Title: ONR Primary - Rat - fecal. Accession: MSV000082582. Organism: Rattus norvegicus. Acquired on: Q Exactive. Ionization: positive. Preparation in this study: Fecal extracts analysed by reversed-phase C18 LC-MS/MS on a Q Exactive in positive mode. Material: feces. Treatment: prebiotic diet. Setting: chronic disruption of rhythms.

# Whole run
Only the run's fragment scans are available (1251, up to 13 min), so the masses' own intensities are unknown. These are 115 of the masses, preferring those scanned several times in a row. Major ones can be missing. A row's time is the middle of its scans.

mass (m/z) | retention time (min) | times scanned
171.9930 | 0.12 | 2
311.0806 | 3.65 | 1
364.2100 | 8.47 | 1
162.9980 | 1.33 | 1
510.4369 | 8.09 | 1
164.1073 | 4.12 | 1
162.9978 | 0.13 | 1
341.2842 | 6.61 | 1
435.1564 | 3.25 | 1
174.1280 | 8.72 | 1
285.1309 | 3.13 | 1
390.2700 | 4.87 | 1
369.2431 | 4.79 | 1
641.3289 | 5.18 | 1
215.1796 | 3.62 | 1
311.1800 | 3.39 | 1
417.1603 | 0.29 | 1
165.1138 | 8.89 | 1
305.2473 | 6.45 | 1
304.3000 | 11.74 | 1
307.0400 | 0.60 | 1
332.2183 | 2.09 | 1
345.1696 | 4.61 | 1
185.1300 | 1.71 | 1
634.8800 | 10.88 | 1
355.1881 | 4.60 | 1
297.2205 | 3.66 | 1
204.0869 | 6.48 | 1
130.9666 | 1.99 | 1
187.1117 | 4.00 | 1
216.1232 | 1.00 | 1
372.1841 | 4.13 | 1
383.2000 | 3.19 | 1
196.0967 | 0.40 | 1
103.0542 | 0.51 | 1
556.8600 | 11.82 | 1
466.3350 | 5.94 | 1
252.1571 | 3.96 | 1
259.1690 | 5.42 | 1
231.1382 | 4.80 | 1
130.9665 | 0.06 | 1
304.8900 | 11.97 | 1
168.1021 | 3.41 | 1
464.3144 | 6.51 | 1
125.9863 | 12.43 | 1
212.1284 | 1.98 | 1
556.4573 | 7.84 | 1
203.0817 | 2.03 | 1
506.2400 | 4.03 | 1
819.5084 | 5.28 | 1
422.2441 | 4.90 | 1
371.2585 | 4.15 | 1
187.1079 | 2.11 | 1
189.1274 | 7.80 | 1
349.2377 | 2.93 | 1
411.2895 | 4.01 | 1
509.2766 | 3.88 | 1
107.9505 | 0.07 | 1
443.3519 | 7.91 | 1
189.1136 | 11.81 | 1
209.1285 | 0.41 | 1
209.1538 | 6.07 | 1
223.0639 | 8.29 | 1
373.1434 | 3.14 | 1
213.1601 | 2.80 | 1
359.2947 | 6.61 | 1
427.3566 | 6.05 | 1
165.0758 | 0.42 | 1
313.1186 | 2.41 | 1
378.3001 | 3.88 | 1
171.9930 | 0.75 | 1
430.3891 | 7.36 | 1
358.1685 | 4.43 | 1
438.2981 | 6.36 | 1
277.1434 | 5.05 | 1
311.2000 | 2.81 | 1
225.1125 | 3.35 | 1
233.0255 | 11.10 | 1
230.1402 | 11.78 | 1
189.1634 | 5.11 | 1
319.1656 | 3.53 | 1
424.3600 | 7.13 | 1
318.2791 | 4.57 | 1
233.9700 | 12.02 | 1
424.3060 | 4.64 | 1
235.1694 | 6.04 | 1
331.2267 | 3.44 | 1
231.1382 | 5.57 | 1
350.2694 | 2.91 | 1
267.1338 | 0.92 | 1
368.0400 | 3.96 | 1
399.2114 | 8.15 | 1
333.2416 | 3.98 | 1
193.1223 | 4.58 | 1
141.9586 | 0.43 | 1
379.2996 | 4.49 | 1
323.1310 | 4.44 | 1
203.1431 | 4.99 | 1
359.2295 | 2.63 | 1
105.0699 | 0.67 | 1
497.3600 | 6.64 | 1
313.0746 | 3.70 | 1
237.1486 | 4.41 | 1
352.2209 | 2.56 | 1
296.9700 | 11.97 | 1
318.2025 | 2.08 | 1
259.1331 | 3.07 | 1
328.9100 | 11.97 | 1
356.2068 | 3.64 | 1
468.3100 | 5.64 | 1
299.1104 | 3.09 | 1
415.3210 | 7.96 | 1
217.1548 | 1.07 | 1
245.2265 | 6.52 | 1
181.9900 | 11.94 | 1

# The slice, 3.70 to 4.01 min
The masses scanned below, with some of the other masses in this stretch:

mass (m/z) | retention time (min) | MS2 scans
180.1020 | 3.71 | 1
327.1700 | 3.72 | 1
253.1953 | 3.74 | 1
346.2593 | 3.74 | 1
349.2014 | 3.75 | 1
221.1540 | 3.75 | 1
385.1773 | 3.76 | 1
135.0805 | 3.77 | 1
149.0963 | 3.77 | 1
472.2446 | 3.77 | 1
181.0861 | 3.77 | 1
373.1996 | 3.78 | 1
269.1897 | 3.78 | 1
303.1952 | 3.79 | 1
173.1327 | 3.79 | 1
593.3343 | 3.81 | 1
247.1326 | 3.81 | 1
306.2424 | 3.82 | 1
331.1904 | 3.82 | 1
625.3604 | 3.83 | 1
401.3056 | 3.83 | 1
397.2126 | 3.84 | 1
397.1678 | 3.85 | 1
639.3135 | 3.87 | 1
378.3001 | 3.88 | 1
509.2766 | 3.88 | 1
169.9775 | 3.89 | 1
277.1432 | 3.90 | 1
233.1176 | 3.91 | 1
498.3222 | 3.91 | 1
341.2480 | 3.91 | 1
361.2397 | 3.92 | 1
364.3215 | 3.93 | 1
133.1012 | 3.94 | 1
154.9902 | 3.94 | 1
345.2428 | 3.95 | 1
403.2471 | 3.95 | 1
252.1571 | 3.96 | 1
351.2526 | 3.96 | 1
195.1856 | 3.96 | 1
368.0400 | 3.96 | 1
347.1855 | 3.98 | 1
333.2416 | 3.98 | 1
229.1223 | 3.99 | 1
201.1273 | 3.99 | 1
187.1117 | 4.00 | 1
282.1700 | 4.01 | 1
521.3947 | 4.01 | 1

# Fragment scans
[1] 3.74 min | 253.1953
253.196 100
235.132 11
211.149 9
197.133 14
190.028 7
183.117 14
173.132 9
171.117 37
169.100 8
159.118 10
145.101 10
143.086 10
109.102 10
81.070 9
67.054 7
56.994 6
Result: Composition C19H25+; not identified further. Confidence 0.97.
Structure candidates for C19H28O2 [M+H-2H2O]+, most likely first:
- 18-Norabieta-8,11,13-triene-4,15-diol, CC(C)(O)c1ccc2c(c1)CCC1C(C)(O)CCCC21C, p=0.13
- none of these, p=0.87
Peak assignments:
- 253.196 = C19H25+ precursor
- 197.133 = C15H17+ (loss of C4H8)
- 183.117 = C14H15+ (loss of C5H10)
- 173.132 = C13H17+ (loss of C6H8)
- 171.117 = C13H15+ (loss of C6H10)
- 159.118 = C12H15+ (loss of C7H10)
- 145.101 = C11H13+
- 143.086 = C11H11+
- 109.102 = C8H13+
- 81.070 = C6H9+
- 67.054 = C5H7+

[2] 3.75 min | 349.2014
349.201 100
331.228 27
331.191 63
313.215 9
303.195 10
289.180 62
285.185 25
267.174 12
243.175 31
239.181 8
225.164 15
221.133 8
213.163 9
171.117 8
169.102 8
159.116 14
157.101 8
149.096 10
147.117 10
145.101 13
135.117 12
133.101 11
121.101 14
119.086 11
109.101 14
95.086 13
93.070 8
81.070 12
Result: Composition C20H29O5+; not identified further. Confidence 1.00.
Peak assignments:
- 349.201 = C20H29O5+ precursor
- 331.191 = C20H27O4+ (loss of H2O)
- 303.195 = C19H27O3+ (loss of CH2O2)
- 289.180 = C18H25O3+ (loss of C2H4O2)
- 285.185 = C19H25O2+ (loss of CH2O2 + H2O)
- 267.174 = C19H23O+
- 243.175 = C17H23O+
- 225.164 = C17H21+
- 221.133 = C17H17+
- 171.117 = C13H15+
- 169.102 = C13H13+
- 159.116 = C12H15+
- 157.101 = C12H13+
- 149.096 = C10H13O+
- 147.117 = C11H15+
- 145.101 = C11H13+
- 135.117 = C10H15+
- 133.101 = C10H13+
- 121.101 = C9H13+
- 119.086 = C9H11+
- 109.101 = C8H13+
- 95.086 = C7H11+
- 93.070 = C7H9+
- 81.070 = C6H9+

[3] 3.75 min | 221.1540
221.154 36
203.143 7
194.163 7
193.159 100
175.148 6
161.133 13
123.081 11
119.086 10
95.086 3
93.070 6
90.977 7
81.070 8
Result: Composition C14H21O2+; not identified further. Confidence 1.00.
Peak assignments:
- 221.154 = C14H21O2+ precursor
- 203.143 = C14H19O+ (loss of H2O)
- 193.159 = C13H21O+ (loss of CO)
- 175.148 = C13H19+ (loss of CH2O2)
- 161.133 = C12H17+ (loss of C2H4O2)
- 123.081 = C8H11O+ (loss of C6H10O)
- 119.086 = C9H11+
- 93.070 = C7H9+
- 81.070 = C6H9+

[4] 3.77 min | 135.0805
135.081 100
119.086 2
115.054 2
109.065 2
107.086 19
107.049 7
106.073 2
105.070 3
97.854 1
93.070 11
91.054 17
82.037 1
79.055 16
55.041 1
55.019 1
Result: Composition C9H11O+; not identified further. Confidence 1.00.
Peak assignments:
- 135.081 = C9H11O+ precursor
- 109.065 = C7H9O+ (loss of C2H2)
- 107.086 = C8H11+ (loss of CO)
- 107.049 = C7H7O+ (loss of C2H4)
- 105.070 = C8H9+ (loss of CH2O)
- 93.070 = C7H9+ (loss of C2H2O)
- 91.054 = C7H7+ (loss of C2H4O)
- 79.055 = C6H7+ (loss of C3H4O)
- 55.019 = C3H3O+ (loss of C6H8)

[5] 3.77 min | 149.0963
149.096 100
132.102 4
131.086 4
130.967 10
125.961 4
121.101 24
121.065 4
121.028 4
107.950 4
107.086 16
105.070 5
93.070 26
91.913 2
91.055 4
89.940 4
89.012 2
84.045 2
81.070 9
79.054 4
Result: Composition C10H13O+; not identified further. Confidence 1.00.
Peak assignments:
- 149.096 = C10H13O+ precursor
- 131.086 = C10H11+ (loss of H2O)
- 121.101 = C9H13+ (loss of CO)
- 121.065 = C8H9O+ (loss of C2H4)
- 107.086 = C8H11+ (loss of C2H2O)
- 105.070 = C8H9+ (loss of C2H4O)
- 93.070 = C7H9+ (loss of C3H4O)
- 91.055 = C7H7+ (loss of C3H6O)
- 81.070 = C6H9+ (loss of C4H4O)
- 79.054 = C6H7+ (loss of C4H6O)

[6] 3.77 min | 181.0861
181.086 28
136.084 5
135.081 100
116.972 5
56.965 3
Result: Ion C10H13O3+, likely [M+H]+ of C10H12O3; structure open. Confidence 0.96.
Peak assignments:
- 181.086 = C10H13O3+ precursor
- 135.081 = C9H11O+ (loss of CH2O2)

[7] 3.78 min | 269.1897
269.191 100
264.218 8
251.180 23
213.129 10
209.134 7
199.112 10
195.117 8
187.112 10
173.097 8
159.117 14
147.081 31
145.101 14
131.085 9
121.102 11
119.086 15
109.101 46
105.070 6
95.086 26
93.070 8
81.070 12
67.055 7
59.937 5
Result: Composition C19H25O+; not identified further. Confidence 1.00.
Peak assignments:
- 269.191 = C19H25O+ precursor
- 251.180 = C19H23+ (loss of H2O)
- 199.112 = C14H15O+ (loss of C5H10)
- 195.117 = C15H15+ (loss of C4H10O)
- 187.112 = C13H15O+ (loss of C6H10)
- 173.097 = C12H13O+ (loss of C7H12)
- 159.117 = C12H15+
- 147.081 = C10H11O+
- 145.101 = C11H13+
- 131.085 = C10H11+
- 121.102 = C9H13+
- 119.086 = C9H11+
- 109.101 = C8H13+
- 105.070 = C8H9+
- 95.086 = C7H11+
- 93.070 = C7H9+
- 81.070 = C6H9+
- 67.055 = C5H7+

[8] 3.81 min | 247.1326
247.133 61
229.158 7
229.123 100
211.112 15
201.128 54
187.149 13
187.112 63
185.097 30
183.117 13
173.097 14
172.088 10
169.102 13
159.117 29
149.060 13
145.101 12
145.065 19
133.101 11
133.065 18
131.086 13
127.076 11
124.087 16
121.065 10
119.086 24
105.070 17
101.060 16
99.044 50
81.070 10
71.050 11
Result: Composition C15H19O3+; not identified further. Confidence 1.00.
Peak assignments:
- 247.133 = C15H19O3+ precursor
- 229.123 = C15H17O2+ (loss of H2O)
- 211.112 = C15H15O+ (loss of 2 H2O)
- 201.128 = C14H17O+ (loss of CH2O2)
- 187.112 = C13H15O+ (loss of C2H4O2)
- 185.097 = C13H13O+ (loss of C2H6O2)
- 183.117 = C14H15+ (loss of CH2O2 + H2O)
- 173.097 = C12H13O+ (loss of C3H6O2)
- 169.102 = C13H13+ (loss of C2H6O3)
- 159.117 = C12H15+ (loss of C3H4O3)
- 149.060 = C9H9O2+ (loss of C6H10O)
- 145.101 = C11H13+
- 145.065 = C10H9O+
- 133.101 = C10H13+
- 133.065 = C9H9O+
- 131.086 = C10H11+
- 127.076 = C7H11O2+
- 121.065 = C8H9O+
- 119.086 = C9H11+
- 105.070 = C8H9+
- 101.060 = C5H9O2+
- 99.044 = C5H7O2+
- 81.070 = C6H9+
- 71.050 = C4H7O+

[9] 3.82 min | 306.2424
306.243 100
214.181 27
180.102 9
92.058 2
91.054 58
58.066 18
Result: Composition C19H32NO2+; not identified further. Confidence 1.00. Likely class: Benzene and substituted derivatives.
Peak assignments:
- 306.243 = C19H32NO2+ precursor
- 214.181 = C12H24NO2+ (loss of C7H8)
- 180.102 = C10H14NO2+
- 91.054 = C7H7+
- 58.066 = C3H8N+

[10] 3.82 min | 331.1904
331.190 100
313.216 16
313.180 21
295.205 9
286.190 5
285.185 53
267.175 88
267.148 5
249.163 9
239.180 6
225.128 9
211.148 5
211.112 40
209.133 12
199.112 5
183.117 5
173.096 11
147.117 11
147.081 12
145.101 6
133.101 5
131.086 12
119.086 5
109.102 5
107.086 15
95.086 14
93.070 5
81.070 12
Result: Ion C20H27O4+, likely [M+H]+ of C20H26O4; structure open. Confidence 0.83.
Structure candidates for C20H26O4 [M+H]+, most likely first:
- 15-Hydroxy-7-oxodehydroabietic acid, CC(C)(O)c1ccc2c(c1)C(=O)CC1C(C)(C(=O)O)CCCC21C, p=0.34
- C=C1C(=O)C23CCC4C(C)(C(=O)O)CCCC4(C)C2=CCC1(O)C3, p=0.09
- C=C(CO)c1ccc2c(c1)C(O)CC1C(C)(C(=O)O)CCCC21C, p=0.07
- C=C1C(=O)C23CC1CC=C2C1(C)CCCC(C)(C(=O)O)C1C(O)C3, p=0.04
- none of these, p=0.46
Peak assignments:
- 331.190 = C20H27O4+ precursor
- 313.180 = C20H25O3+ (loss of H2O)
- 285.185 = C19H25O2+ (loss of CH2O2)
- 267.175 = C19H23O+ (loss of CH2O2 + H2O)
- 239.180 = C18H23+ (loss of C2H4O4)
- 225.128 = C16H17O+
- 211.148 = C16H19+
- 211.112 = C15H15O+
- 209.133 = C16H17+
- 199.112 = C14H15O+
- 183.117 = C14H15+
- 173.096 = C12H13O+
- 147.117 = C11H15+
- 147.081 = C10H11O+
- 145.101 = C11H13+
- 133.101 = C10H13+
- 131.086 = C10H11+
- 119.086 = C9H11+
- 109.102 = C8H13+
- 107.086 = C8H11+
- 95.086 = C7H11+
- 93.070 = C7H9+
- 81.070 = C6H9+

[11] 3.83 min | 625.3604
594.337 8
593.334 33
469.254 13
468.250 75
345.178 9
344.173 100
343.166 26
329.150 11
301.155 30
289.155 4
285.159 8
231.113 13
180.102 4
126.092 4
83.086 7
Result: Ion C34H49N4O7+, likely [M+H]+ of C34H48N4O7; structure open. Confidence 0.98. Likely class: Tetrapyrroles and derivatives.
Peak assignments:
- 593.334 = C33H45N4O6+ (loss of CH4O)
- 468.250 = C26H34N3O5+
- 344.173 = C19H24N2O4+•
- 343.166 = C19H23N2O4+
- 329.150 = C18H21N2O4+
- 301.155 = C17H21N2O3+
- 285.159 = C17H21N2O2+
- 231.113 = C13H15N2O2+
- 180.102 = C10H14NO2+
- 83.086 = C6H11+

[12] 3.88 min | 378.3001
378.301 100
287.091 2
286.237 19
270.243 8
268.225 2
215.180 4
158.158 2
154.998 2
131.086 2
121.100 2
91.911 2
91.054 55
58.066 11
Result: Composition C23H40NO3+; not identified further. Confidence 1.00.
Peak assignments:
- 378.301 = C23H40NO3+ precursor
- 286.237 = C16H32NO3+ (loss of C7H8)
- 270.243 = C16H32NO2+
- 215.180 = C16H23+
- 91.054 = C7H7+
- 58.066 = C3H8N+

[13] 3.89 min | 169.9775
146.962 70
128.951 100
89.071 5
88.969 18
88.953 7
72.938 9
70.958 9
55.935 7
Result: Likely inorganic or metal-containing ion. Confidence 0.80.

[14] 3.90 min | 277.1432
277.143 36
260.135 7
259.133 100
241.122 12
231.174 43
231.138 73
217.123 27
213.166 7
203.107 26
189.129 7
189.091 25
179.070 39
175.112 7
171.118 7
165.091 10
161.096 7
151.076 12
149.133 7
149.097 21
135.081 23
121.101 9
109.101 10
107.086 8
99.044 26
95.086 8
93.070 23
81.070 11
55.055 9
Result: Composition C16H21O4+; not identified further. Confidence 0.99.
Structure candidates, most likely first:
- CC(=CCC1=C(C)C(=O)C(C)=C(C)C1=O)CCC(=O)O as [M+H]+, p=0.05
- Cc1c(C)c(O)c(C=CC2(C)CCC(=O)O2)c(C)c1O as [M+H]+, p=0.05
- Tocopheronic acid, CC1=C(C)C(=O)C(CCC(C)(O)CCC(=O)O)=C(C)C1=O as [M+H-H2O]+, p=0.04
- none of these, p=0.86
Peak assignments:
- 277.143 = C16H21O4+ precursor
- 259.133 = C16H19O3+ (loss of H2O)
- 241.122 = C16H17O2+ (loss of 2 H2O)
- 231.138 = C15H19O2+ (loss of CH2O2)
- 217.123 = C14H17O2+ (loss of C2H4O2)
- 203.107 = C13H15O2+ (loss of C3H6O2)
- 189.091 = C12H13O2+ (loss of C4H8O2)
- 179.070 = C10H11O3+ (loss of C6H10O)
- 175.112 = C12H15O+
- 171.118 = C13H15+
- 165.091 = C10H13O2+
- 161.096 = C11H13O+
- 151.076 = C9H11O2+
- 149.133 = C11H17+
- 149.097 = C10H13O+
- 135.081 = C9H11O+
- 121.101 = C9H13+
- 109.101 = C8H13+
- 107.086 = C8H11+
- 99.044 = C5H7O2+
- 95.086 = C7H11+
- 93.070 = C7H9+
- 81.070 = C6H9+
- 55.055 = C4H7+

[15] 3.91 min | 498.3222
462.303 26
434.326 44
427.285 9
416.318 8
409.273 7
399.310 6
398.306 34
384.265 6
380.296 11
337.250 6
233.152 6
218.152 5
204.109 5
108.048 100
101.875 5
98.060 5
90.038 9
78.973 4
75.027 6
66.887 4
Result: Neutral losses: 2 H2O to 462.303. Small ions: 98.060 C5H8NO+.

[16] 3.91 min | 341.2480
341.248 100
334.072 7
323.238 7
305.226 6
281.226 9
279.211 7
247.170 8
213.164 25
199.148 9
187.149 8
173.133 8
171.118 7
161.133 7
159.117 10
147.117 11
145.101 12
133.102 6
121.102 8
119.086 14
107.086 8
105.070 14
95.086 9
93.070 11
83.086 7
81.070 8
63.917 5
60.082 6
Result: Composition C23H33O2+; not identified further. Confidence 1.00. Likely class: Steroids and steroid derivatives.
Peak assignments:
- 341.248 = C23H33O2+ precursor
- 323.238 = C23H31O+ (loss of H2O)
- 305.226 = C23H29+ (loss of 2 H2O)
- 281.226 = C21H29+ (loss of C2H4O2)
- 279.211 = C21H27+ (loss of C2H6O2)
- 247.170 = C16H23O2+ (loss of C7H10)
- 213.164 = C16H21+
- 199.148 = C15H19+
- 187.149 = C14H19+
- 173.133 = C13H17+
- 171.118 = C13H15+
- 161.133 = C12H17+
- 159.117 = C12H15+
- 147.117 = C11H15+
- 145.101 = C11H13+
- 133.102 = C10H13+
- 121.102 = C9H13+
- 119.086 = C9H11+
- 107.086 = C8H11+
- 105.070 = C8H9+
- 95.086 = C7H11+
- 93.070 = C7H9+
- 83.086 = C6H11+
- 81.070 = C6H9+

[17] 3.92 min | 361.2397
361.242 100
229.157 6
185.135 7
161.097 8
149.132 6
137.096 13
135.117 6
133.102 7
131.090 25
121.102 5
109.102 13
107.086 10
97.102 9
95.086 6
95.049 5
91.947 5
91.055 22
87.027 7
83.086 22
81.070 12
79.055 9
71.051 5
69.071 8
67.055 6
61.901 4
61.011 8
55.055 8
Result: Tentative formulas, best first: C19H37O4S+ 0.77. If right, neutral C19H36O4S, [M+H]+. Assuming C19H37O4S+: assigned ions: 161.097 C11H13O+, 149.132 C11H17+, 137.096 C9H13O+, 135.117 C10H15+, 133.102 C10H13+, 131.090 C7H15S+, 121.102 C9H13+, 109.102 C8H13+, 107.086 C8H11+, 97.102 C7H13+, 95.086 C7H11+, 95.049 C6H7O+, 91.055 C7H7+, 87.027 C4H7S+, 83.086 C6H11+, 81.070 C6H9+, 79.055 C6H7+, 69.071 C5H9+, 67.055 C5H7+, 61.011 C2H5S+, 55.055 C4H7+.

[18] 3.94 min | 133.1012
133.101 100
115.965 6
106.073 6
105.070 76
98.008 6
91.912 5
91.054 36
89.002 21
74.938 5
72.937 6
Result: Composition C10H13+; not identified further. This scan alone may not settle the call. Confidence 0.98.
Peak assignments:
- 133.101 = C10H13+ precursor
- 105.070 = C8H9+ (loss of C2H4)
- 91.054 = C7H7+ (loss of C3H6)

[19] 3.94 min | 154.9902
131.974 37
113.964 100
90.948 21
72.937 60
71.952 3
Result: Likely inorganic or metal-containing ion. Confidence 0.80.

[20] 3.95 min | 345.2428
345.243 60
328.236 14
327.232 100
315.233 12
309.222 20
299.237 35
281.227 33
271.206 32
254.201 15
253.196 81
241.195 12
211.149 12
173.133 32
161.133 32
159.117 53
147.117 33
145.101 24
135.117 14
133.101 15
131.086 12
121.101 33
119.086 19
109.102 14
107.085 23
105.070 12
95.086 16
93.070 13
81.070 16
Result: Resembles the [M+H-H2O]+ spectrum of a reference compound (CC1(C(=O)O)CCCC2(C)C1CCC13CC(CCC21)C1(CO)OC31, m/z 317.2111); the precursor differs by +C2H4. (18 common, 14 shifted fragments) That gives C22H33O3+. Treat the relationship as a lead only.
Peak assignments:
- 345.243 = C22H33O3+ precursor
- 327.232 = C22H31O2+ (loss of H2O)
- 315.233 = C21H31O2+ (loss of CH2O)
- 309.222 = C22H29O+ (loss of 2 H2O)
- 299.237 = C21H31O+ (loss of CH2O2)
- 281.227 = C21H29+ (loss of CH2O2 + H2O)
- 271.206 = C19H27O+ (loss of C3H6O2)
- 253.196 = C19H25+ (loss of C3H8O3)
- 241.195 = C18H25+
- 211.149 = C16H19+
- 173.133 = C13H17+
- 161.133 = C12H17+
- 159.117 = C12H15+
- 147.117 = C11H15+
- 145.101 = C11H13+
- 135.117 = C10H15+
- 133.101 = C10H13+
- 131.086 = C10H11+
- 121.101 = C9H13+
- 119.086 = C9H11+
- 109.102 = C8H13+
- 107.085 = C8H11+
- 105.070 = C8H9+
- 95.086 = C7H11+
- 93.070 = C7H9+
- 81.070 = C6H9+

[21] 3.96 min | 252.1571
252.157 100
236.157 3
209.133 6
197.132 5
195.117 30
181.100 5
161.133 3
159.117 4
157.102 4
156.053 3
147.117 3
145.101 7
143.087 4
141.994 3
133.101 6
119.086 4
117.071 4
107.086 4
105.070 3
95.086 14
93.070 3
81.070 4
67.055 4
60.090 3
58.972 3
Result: Small ions: 95.086 C7H11+, 81.070 C6H9+, 67.055 C5H7+.

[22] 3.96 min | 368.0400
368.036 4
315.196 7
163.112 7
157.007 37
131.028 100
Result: Small ions: 163.112 C11H15O+. Tentative formulas, best first: C10H14N3O10S+ 0.11.

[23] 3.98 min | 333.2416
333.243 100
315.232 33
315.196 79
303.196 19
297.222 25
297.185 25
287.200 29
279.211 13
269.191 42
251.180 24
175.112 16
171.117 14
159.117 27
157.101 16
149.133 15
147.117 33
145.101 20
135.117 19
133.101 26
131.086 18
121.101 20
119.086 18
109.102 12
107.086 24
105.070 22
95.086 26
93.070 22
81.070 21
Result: Ion C21H33O3+, likely [M+H]+ of C21H32O3; structure open. Confidence 0.85. Likely class: Steroids and steroid derivatives.
Peak assignments:
- 333.243 = C21H33O3+ precursor
- 315.232 = C21H31O2+ (loss of H2O)
- 303.196 = C19H27O3+ (loss of C2H6)
- 297.222 = C21H29O+ (loss of 2 H2O)
- 279.211 = C21H27+ (loss of 3 H2O)
- 269.191 = C19H25O+
- 251.180 = C19H23+
- 175.112 = C12H15O+
- 171.117 = C13H15+
- 159.117 = C12H15+
- 157.101 = C12H13+
- 149.133 = C11H17+
- 147.117 = C11H15+
- 145.101 = C11H13+
- 135.117 = C10H15+
- 133.101 = C10H13+
- 131.086 = C10H11+
- 121.101 = C9H13+
- 119.086 = C9H11+
- 109.102 = C8H13+
- 107.086 = C8H11+
- 105.070 = C8H9+
- 95.086 = C7H11+
- 93.070 = C7H9+
- 81.070 = C6H9+

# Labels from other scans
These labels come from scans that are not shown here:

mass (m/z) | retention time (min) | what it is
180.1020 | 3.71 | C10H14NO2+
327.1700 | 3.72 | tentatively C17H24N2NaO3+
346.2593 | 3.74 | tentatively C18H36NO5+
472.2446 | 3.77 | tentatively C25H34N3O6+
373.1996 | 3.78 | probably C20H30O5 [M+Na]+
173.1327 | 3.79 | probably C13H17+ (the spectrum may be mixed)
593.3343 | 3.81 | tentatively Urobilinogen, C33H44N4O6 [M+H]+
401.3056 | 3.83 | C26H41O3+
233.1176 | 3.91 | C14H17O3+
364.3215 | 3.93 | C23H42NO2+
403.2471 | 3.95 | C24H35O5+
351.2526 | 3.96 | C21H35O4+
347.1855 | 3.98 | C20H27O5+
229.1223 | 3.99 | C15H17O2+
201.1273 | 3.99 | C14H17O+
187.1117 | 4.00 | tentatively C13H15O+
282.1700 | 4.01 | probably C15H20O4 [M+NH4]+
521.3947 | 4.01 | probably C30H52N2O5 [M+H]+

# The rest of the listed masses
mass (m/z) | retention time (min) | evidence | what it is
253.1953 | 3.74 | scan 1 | C19H25+
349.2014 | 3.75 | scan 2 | C20H29O5+
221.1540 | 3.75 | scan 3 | C14H21O2+
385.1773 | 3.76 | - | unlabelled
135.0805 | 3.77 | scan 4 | C9H11O+
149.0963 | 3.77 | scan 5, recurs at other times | C10H13O+ (perhaps background, or a peak's tail)
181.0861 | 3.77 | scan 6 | probably C10H12O3 [M+H]+
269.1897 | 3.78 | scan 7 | C19H25O+
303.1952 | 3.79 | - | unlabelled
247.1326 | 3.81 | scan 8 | C15H19O3+
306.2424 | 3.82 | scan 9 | C19H32NO2+
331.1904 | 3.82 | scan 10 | probably C20H26O4 [M+H]+
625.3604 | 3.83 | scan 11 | probably C34H48N4O7 [M+H]+
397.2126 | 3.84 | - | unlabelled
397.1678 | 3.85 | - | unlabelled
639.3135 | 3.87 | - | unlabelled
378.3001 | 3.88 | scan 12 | C23H40NO3+
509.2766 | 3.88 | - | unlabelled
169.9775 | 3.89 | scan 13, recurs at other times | probably an inorganic or metal-containing ion (perhaps background, or a peak's tail)
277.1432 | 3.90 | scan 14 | C16H21O4+
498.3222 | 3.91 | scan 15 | unlabelled
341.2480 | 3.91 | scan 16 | C23H33O2+
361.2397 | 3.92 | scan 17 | unlabelled
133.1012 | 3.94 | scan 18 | probably C10H13+
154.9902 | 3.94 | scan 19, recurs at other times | probably an inorganic or metal-containing ion (perhaps background, or a peak's tail)
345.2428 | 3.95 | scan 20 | C22H33O3+
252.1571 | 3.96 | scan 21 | unlabelled
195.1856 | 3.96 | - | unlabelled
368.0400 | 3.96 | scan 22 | unlabelled
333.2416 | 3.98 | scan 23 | probably C21H32O3 [M+H]+